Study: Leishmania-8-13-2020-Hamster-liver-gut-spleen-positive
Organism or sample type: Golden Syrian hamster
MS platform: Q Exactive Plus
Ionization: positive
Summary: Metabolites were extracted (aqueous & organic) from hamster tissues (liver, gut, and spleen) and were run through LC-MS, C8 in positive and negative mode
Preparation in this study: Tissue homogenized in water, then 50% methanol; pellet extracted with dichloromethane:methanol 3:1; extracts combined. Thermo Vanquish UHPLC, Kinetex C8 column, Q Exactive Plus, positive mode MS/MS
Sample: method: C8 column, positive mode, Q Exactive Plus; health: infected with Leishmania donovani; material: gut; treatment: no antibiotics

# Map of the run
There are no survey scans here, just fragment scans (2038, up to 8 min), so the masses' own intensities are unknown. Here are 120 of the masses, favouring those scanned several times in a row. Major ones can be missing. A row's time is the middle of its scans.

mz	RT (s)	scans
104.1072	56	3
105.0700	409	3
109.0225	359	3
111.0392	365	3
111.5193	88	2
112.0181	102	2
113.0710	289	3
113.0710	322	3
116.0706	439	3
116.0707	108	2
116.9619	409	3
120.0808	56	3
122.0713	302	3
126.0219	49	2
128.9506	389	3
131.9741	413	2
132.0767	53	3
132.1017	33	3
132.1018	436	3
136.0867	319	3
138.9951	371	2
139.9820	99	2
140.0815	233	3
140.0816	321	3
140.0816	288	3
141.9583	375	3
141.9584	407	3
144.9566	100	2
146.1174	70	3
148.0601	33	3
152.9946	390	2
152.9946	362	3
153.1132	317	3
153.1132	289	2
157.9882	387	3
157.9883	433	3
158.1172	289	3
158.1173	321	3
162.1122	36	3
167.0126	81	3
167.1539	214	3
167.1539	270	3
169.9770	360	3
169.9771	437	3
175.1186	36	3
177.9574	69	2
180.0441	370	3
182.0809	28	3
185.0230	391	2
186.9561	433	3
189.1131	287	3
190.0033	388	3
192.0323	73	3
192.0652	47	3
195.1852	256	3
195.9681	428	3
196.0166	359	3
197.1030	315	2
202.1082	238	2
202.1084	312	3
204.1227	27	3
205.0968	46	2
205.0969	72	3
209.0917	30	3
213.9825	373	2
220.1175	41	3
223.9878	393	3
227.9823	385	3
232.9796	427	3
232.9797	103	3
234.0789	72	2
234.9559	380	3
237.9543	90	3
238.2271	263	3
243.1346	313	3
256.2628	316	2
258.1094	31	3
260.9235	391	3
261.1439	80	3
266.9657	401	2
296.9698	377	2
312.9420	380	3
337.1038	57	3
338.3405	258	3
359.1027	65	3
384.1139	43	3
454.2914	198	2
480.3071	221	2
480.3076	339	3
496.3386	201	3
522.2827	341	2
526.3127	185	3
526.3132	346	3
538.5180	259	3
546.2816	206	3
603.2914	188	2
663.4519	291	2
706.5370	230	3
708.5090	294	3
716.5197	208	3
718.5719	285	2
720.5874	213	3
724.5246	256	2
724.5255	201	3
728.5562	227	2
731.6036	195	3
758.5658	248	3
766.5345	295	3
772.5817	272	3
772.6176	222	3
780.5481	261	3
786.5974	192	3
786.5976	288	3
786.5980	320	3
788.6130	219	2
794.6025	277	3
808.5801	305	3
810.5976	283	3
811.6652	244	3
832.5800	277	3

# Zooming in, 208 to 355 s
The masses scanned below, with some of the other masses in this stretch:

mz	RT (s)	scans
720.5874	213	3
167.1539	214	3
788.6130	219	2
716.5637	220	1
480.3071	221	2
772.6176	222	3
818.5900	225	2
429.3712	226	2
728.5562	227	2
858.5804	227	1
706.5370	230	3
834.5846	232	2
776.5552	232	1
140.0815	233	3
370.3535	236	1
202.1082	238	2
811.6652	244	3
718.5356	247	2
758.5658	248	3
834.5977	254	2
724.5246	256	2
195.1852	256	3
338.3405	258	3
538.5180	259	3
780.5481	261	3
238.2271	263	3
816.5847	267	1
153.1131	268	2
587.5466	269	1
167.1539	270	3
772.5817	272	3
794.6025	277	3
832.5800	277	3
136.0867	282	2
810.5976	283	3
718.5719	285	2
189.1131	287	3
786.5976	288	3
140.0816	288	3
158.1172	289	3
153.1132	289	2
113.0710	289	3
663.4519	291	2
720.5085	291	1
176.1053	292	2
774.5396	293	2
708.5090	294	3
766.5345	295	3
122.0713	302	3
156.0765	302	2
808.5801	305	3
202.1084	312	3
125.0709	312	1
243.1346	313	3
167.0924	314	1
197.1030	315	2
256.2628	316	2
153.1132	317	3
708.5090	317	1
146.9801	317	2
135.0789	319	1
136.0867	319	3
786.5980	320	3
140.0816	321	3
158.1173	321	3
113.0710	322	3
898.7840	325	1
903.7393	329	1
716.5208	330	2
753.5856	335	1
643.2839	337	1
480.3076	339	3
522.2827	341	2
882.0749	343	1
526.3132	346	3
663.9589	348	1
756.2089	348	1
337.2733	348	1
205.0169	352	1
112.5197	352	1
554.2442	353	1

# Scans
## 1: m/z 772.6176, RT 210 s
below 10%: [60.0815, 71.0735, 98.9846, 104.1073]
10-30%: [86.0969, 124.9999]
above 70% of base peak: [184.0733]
Lipid: PC O-36:2 (C44H86NO7P, [M+H]+).
Peak assignments: 60.0815 = C3H10N+; 86.0969 = C5H12N+; 124.9999 = C2H6O4P+; 184.0733 = C5H15NO4P+

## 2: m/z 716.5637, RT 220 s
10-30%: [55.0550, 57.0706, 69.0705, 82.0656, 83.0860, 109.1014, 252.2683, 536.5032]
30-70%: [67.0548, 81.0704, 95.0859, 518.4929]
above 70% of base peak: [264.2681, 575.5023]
Ion C40H78NO9+, likely [M+H]+ of C40H77NO9; structure open. (p = 0.96). Likely class: Sphingolipids.
Peak assignments: 55.0550 = C4H7+; 57.0706 = C4H9+; 67.0548 = C5H7+; 69.0705 = C5H9+; 81.0704 = C6H9+; 82.0656 = C5H8N+; 83.0860 = C6H11+; 95.0859 = C7H11+; 109.1014 = C8H13+; 252.2683 = C17H34N+; 264.2681 = C18H34N+; 518.4929 = C34H64NO2+; 536.5032 = C34H66NO3+; 575.5023 = C37H67O4+

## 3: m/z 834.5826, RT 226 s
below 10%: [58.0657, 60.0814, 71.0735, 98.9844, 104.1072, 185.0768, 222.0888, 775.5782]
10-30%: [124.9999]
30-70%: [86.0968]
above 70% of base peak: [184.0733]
Tentatively the lipid PC 36:2;O3 (C44H84NO11P, [M+H]+). (p = 0.53).
Peak assignments: 60.0814 = C3H10N+; 86.0968 = C5H12N+; 124.9999 = C2H6O4P+; 184.0733 = C5H15NO4P+

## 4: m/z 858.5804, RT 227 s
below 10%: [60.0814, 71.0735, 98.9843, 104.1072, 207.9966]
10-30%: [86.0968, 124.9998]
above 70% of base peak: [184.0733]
Tentative composition C46H85NO11P+. (p = 0.80). Likely class: Glycerophospholipids.
Peak assignments: 60.0814 = C3H10N+; 86.0968 = C5H12N+; 124.9998 = C2H6O4P+; 184.0733 = C5H15NO4P+

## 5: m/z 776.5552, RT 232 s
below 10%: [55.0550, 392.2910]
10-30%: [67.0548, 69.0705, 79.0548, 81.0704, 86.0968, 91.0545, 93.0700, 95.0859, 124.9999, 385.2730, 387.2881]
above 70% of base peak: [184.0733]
Tentative composition C45H79NO7P+. (p = 0.85). Likely class: Glycerophospholipids.
Peak assignments: 55.0550 = C4H7+; 67.0548 = C5H7+; 69.0705 = C5H9+; 79.0548 = C6H7+; 81.0704 = C6H9+; 86.0968 = C5H12N+; 91.0545 = C7H7+; 93.0700 = C7H9+; 95.0859 = C7H11+; 124.9999 = C2H6O4P+; 184.0733 = C5H15NO4P+

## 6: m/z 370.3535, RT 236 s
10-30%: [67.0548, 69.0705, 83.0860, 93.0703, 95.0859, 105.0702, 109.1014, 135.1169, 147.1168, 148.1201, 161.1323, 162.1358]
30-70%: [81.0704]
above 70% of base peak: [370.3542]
The ion is C27H45+. (p = 0.98) Likely class: Steroids and steroid derivatives. What was isolated is the M+1 isotope of that ion.

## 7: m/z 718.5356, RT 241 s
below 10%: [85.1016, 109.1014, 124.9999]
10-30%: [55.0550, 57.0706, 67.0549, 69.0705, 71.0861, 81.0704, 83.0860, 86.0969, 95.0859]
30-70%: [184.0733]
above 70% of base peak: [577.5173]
The ion is C39H77NO8P+. (p = 0.98). Likely class: Glycerophospholipids.
Peak assignments: 55.0550 = C4H7+; 57.0706 = C4H9+; 67.0549 = C5H7+; 69.0705 = C5H9+; 71.0861 = C5H11+; 81.0704 = C6H9+; 83.0860 = C6H11+; 85.1016 = C6H13+; 86.0969 = C5H12N+; 95.0859 = C7H11+; 109.1014 = C8H13+; 124.9999 = C2H6O4P+; 184.0733 = C5H15NO4P+

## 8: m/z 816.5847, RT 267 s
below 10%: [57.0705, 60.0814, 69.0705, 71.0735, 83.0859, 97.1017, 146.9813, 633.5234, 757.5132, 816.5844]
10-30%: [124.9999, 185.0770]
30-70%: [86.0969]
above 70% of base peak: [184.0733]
Tentative composition C46H84NNaO7P+. (p = 0.57). Likely class: Glycerophospholipids.
Peak assignments: 60.0814 = C3H10N+; 69.0705 = C5H9+; 86.0969 = C5H12N+; 146.9813 = C2H5NaO4P+; 757.5132 = C43H75NaO7P+; 816.5844 = C46H84NNaO7P+ precursor

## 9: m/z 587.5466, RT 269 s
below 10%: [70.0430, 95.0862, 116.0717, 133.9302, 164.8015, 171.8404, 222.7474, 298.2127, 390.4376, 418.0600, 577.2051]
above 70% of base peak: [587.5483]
The ion is C36H72N2NaO2+. This ion alone may not settle the call.

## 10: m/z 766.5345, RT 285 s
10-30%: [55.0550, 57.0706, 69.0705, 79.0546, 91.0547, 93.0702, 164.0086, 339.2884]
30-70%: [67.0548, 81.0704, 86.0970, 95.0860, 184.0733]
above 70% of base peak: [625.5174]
The ion is C43H77NO8P+. (p = 0.99). Likely class: Glycerophospholipids.
Peak assignments: 55.0550 = C4H7+; 57.0706 = C4H9+; 67.0548 = C5H7+; 69.0705 = C5H9+; 79.0546 = C6H7+; 81.0704 = C6H9+; 86.0970 = C5H12N+; 91.0547 = C7H7+; 93.0702 = C7H9+; 95.0860 = C7H11+; 184.0733 = C5H15NO4P+

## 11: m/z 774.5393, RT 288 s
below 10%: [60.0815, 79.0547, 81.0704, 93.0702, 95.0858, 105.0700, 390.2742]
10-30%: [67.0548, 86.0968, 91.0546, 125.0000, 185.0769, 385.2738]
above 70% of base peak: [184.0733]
Tentative composition C45H77NO7P+. This scan alone may not settle the call. (p = 0.75).
Peak assignments: 60.0815 = C3H10N+; 67.0548 = C5H7+; 79.0547 = C6H7+; 81.0704 = C6H9+; 86.0968 = C5H12N+; 91.0546 = C7H7+; 93.0702 = C7H9+; 95.0858 = C7H11+; 105.0700 = C8H9+; 125.0000 = C2H6O4P+; 184.0733 = C5H15NO4P+

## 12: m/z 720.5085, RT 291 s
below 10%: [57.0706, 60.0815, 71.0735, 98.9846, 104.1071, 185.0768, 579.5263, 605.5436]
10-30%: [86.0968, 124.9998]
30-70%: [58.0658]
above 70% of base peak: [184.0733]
Low-mass fragments fit 86.0968 C5H12N+, 60.0815 C3H10N+, 58.0658 C3H8N+.

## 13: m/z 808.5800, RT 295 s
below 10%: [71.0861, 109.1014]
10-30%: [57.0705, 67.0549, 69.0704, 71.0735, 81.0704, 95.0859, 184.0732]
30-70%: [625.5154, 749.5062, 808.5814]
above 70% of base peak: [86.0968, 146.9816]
Ion C44H84NNaO8P+, likely [M+Na]+ of C44H84NO8P; structure open. (p = 0.75). Likely class: Glycerophospholipids.
Peak assignments: 57.0705 = C4H9+; 67.0549 = C5H7+; 69.0704 = C5H9+; 71.0861 = C5H11+; 81.0704 = C6H9+; 86.0968 = C5H12N+; 95.0859 = C7H11+; 109.1014 = C8H13+; 146.9816 = C2H5NaO4P+; 808.5814 = C44H84NNaO8P+ precursor

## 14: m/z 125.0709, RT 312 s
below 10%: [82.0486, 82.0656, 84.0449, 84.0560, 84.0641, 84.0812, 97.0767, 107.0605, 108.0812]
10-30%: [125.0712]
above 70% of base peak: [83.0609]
Ion C6H9N2O+, likely [M+H]+ of C6H8N2O; structure open. (p = 0.78).
Peak assignments: 82.0656 = C5H8N+; 83.0609 = C4H7N2+; 84.0449 = C4H6NO+; 125.0712 = C6H9N2O+ precursor

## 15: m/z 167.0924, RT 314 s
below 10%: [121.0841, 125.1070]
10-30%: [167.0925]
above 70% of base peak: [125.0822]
Tentative composition C7H11N4O+. (p = 0.72).
Candidates for C7H10N4O [M+H]+, with the chance of each: CC(=O)Nc1nc(C)nc(C)n1 (in silico) 0.07; CC(=O)Nc1nnc(C)c(C)n1 (in silico) 0.05; something else 0.88
Peak assignments: 125.0822 = C5H9N4+; 167.0925 = C7H11N4O+ precursor

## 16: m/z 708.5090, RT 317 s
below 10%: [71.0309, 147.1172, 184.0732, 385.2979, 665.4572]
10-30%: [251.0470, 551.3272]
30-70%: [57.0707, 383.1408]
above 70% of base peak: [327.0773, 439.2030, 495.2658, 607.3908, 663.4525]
Neutral losses: C2H7N to 663.4525. Low-mass fragments fit 147.1172 C11H15+, 57.0707 C4H9+. Ranked ion formulas (unconfirmed): C44H71NO4P+, score 0.09.

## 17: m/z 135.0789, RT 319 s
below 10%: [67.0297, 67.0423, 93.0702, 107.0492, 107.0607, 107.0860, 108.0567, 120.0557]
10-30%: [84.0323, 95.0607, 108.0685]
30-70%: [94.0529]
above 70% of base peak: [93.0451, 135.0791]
Neutral losses: HCN to 108.0685. Low-mass fragments fit 120.0557 C6H6N3+, 107.0607 C6H7N2+, 95.0607 C5H7N2+, 93.0702 C7H9+, 93.0451 C5H5N2+, 67.0297 C3H3N2+.

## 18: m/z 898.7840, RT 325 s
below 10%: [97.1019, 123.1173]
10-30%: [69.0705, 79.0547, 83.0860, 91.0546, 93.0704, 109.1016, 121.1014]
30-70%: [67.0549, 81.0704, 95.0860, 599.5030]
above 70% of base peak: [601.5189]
Level 3: TG 54:5 | C57H100O6 | [M+NH4]+.
Peak assignments: 67.0549 = C5H7+; 69.0705 = C5H9+; 79.0547 = C6H7+; 81.0704 = C6H9+; 83.0860 = C6H11+; 91.0546 = C7H7+; 93.0704 = C7H9+; 95.0860 = C7H11+; 97.1019 = C7H13+; 109.1016 = C8H13+; 121.1014 = C9H13+; 123.1173 = C9H15+; 599.5030 = C39H67O4+; 601.5189 = C39H69O4+

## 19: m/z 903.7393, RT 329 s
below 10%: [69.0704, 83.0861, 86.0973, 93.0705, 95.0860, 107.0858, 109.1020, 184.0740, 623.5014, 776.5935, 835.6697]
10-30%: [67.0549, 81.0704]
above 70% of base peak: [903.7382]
Comes out with scan 18, and the two masses fit one molecule, C57H100O6, as [M+NH4]+ there and [M+Na]+ here. Going by this scan only: Low-mass fragments fit 109.1020 C8H13+, 107.0858 C8H11+, 95.0860 C7H11+, 93.0705 C7H9+, 86.0973 C5H12N+, 83.0861 C6H11+, 81.0704 C6H9+, 69.0704 C5H9+, 67.0549 C5H7+.

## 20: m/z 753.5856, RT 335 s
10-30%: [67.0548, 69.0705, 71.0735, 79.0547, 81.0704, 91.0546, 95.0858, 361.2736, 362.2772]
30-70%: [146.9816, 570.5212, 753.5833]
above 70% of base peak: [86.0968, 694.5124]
Low-mass fragments fit 95.0858 C7H11+, 91.0546 C7H7+, 86.0968 C5H12N+, 81.0704 C6H9+, 79.0547 C6H7+, 69.0705 C5H9+, 67.0548 C5H7+. Often a marker: 91.0546 (benzyl or tropylium); isomers are possible.

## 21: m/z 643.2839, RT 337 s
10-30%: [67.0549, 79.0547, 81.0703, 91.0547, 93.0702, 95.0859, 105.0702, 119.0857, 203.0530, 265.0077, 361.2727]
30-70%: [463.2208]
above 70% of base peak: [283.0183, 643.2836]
Ion C29H49NaO12P+, likely [M+Na]+ of C29H49O12P; structure open. (p = 0.90). Likely class: Glycerophospholipids.
Peak assignments: 67.0549 = C5H7+; 79.0547 = C6H7+; 81.0703 = C6H9+; 91.0547 = C7H7+; 93.0702 = C7H9+; 95.0859 = C7H11+; 105.0702 = C8H9+; 119.0857 = C9H11+; 203.0530 = C6H12NaO6+; 283.0183 = C6H13NaO9P+; 361.2727 = C21H38NaO3+; 643.2836 = C29H49NaO12P+ precursor

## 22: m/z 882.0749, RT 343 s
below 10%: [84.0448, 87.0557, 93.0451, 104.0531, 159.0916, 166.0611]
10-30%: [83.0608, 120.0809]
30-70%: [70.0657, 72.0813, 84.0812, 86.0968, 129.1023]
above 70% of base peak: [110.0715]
Low-mass fragments fit 159.0916 C10H11N2+, 120.0809 C8H10N+, 110.0715 C5H8N3+, 93.0451 C5H5N2+, 87.0557 C3H7N2O+, 86.0968 C5H12N+, 84.0812 C5H10N+, 84.0448 C4H6NO+, 83.0608 C4H7N2+, 72.0813 C4H10N+, 70.0657 C4H8N+. Often a marker: 120.0809 (phenylalanine immonium), 110.0715 (histidine immonium), 86.0968 (leucine or isoleucine immonium); isomers are possible.

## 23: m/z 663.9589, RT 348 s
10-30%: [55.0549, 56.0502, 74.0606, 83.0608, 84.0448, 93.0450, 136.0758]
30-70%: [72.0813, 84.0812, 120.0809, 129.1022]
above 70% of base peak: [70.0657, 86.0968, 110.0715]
Low-mass fragments fit 120.0809 C8H10N+, 110.0715 C5H8N3+, 93.0450 C5H5N2+, 86.0968 C5H12N+, 84.0812 C5H10N+, 84.0448 C4H6NO+, 83.0608 C4H7N2+, 74.0606 C3H8NO+, 72.0813 C4H10N+, 70.0657 C4H8N+, 56.0502 C3H6N+, 55.0549 C4H7+. Often a marker: 120.0809 (phenylalanine immonium), 110.0715 (histidine immonium), 84.0812 (lysine or pipecolate immonium); isomers are possible.

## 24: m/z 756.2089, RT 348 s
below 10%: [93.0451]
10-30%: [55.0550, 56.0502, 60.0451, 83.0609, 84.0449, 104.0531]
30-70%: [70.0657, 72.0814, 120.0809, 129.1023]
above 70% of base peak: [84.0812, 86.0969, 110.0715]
Low-mass fragments fit 120.0809 C8H10N+, 110.0715 C5H8N3+, 93.0451 C5H5N2+, 86.0969 C5H12N+, 84.0812 C5H10N+, 84.0449 C4H6NO+, 83.0609 C4H7N2+, 72.0814 C4H10N+, 70.0657 C4H8N+, 60.0451 C2H6NO+, 56.0502 C3H6N+, 55.0550 C4H7+. Often a marker: 120.0809 (phenylalanine immonium), 110.0715 (histidine immonium), 86.0969 (leucine or isoleucine immonium); isomers are possible.

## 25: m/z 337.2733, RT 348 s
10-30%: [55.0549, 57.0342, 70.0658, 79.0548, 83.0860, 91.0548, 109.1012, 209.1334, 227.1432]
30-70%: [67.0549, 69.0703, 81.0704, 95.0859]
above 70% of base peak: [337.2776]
Low-mass fragments fit 109.1012 C8H13+, 95.0859 C7H11+, 91.0548 C7H7+, 83.0860 C6H11+, 81.0704 C6H9+, 79.0548 C6H7+, 70.0658 C4H8N+, 69.0703 C5H9+, 67.0549 C5H7+, 57.0342 C3H5O+, 55.0549 C4H7+. Often a marker: 91.0548 (benzyl or tropylium), 70.0658 (proline immonium); isomers are possible.

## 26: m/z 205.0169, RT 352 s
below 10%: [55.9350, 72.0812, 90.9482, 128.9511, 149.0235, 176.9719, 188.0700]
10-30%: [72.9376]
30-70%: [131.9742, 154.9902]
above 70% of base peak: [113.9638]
Likely inorganic or metal-containing ion. (p = 0.80)

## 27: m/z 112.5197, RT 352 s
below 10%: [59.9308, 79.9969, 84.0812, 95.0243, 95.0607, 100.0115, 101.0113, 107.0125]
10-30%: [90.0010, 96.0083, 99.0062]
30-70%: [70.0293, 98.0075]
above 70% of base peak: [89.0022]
Unknown.

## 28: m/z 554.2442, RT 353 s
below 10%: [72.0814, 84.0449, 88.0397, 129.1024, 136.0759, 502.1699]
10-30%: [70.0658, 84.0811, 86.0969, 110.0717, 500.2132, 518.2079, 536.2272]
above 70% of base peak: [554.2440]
Low-mass fragments fit 136.0759 C8H10NO+, 88.0397 C3H6NO2+, 86.0969 C5H12N+, 84.0811 C5H10N+, 84.0449 C4H6NO+, 72.0814 C4H10N+, 70.0658 C4H8N+. Often a marker: 136.0759 (tyrosine immonium), 84.0811 (lysine or pipecolate immonium), 84.0449 (glutamate or glutamine fragment); isomers are possible.

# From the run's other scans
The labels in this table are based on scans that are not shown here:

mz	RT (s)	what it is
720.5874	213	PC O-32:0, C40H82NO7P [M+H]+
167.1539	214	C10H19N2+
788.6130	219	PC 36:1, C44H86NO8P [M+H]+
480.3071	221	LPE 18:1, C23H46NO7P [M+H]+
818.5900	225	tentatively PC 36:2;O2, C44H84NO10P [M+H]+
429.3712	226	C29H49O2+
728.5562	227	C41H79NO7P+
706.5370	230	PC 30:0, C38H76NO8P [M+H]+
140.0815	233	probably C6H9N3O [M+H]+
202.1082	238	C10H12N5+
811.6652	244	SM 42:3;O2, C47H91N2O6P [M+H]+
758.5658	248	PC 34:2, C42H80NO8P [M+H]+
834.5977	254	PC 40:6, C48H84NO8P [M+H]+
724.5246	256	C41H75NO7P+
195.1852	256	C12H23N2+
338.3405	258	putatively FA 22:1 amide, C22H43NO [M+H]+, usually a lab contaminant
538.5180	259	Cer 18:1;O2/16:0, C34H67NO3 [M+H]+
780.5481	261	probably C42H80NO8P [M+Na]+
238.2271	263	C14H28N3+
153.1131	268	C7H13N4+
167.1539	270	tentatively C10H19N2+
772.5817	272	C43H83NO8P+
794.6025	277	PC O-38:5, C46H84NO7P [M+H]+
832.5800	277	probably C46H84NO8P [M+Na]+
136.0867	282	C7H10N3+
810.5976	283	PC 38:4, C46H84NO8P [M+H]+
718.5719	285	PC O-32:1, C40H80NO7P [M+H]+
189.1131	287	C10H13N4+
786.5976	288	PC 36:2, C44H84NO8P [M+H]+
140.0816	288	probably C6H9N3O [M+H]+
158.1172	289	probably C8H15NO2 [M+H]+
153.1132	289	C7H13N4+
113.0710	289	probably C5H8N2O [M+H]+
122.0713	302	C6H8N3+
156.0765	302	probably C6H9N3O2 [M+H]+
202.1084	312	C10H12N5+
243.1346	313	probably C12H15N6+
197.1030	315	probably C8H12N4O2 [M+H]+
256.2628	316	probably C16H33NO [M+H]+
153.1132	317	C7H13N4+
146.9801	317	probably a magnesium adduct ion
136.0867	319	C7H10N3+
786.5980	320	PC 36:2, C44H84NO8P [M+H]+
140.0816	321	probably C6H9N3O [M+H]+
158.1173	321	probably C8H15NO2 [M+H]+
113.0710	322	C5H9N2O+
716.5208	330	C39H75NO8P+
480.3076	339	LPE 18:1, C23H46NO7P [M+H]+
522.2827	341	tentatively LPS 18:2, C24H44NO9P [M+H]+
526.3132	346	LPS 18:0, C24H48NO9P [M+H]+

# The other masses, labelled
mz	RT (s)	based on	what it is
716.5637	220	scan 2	probably C40H77NO9 [M+H]+
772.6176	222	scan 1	PC O-36:2, C44H86NO7P [M+H]+
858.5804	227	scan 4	tentatively C46H85NO11P+
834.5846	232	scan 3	tentatively PC 36:2;O3, C44H84NO11P [M+H]+
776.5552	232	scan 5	tentatively C45H79NO7P+
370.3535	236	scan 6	perhaps an isotope peak of C27H45+
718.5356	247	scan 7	C39H77NO8P+
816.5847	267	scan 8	tentatively C46H84NNaO7P+
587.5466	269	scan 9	probably C36H72N2NaO2+
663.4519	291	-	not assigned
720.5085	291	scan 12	not assigned
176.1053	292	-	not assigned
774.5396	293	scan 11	tentatively C45H77NO7P+
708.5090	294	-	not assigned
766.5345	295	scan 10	C43H77NO8P+
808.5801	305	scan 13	probably C44H84NO8P [M+Na]+
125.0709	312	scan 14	probably C6H8N2O [M+H]+
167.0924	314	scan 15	tentatively C7H11N4O+
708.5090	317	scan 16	not assigned
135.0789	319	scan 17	not assigned
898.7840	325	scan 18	TG 54:5, C57H100O6 [M+NH4]+
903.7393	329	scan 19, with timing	probably [M+Na]+ of the molecule that gives 898.7840 (TG 54:5)
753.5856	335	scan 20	not assigned
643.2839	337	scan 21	probably C29H49O12P [M+Na]+
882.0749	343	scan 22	not assigned
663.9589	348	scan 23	not assigned
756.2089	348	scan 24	not assigned
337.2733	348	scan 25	not assigned
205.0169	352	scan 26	probably an inorganic or metal-containing ion
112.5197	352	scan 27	not assigned
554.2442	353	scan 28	not assigned

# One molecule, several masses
- At 325 s, 2 masses probably come from one molecule, TG 54:5 (C57H100O6): 898.7840 [M+NH4]+ and 903.7393 [M+Na]+.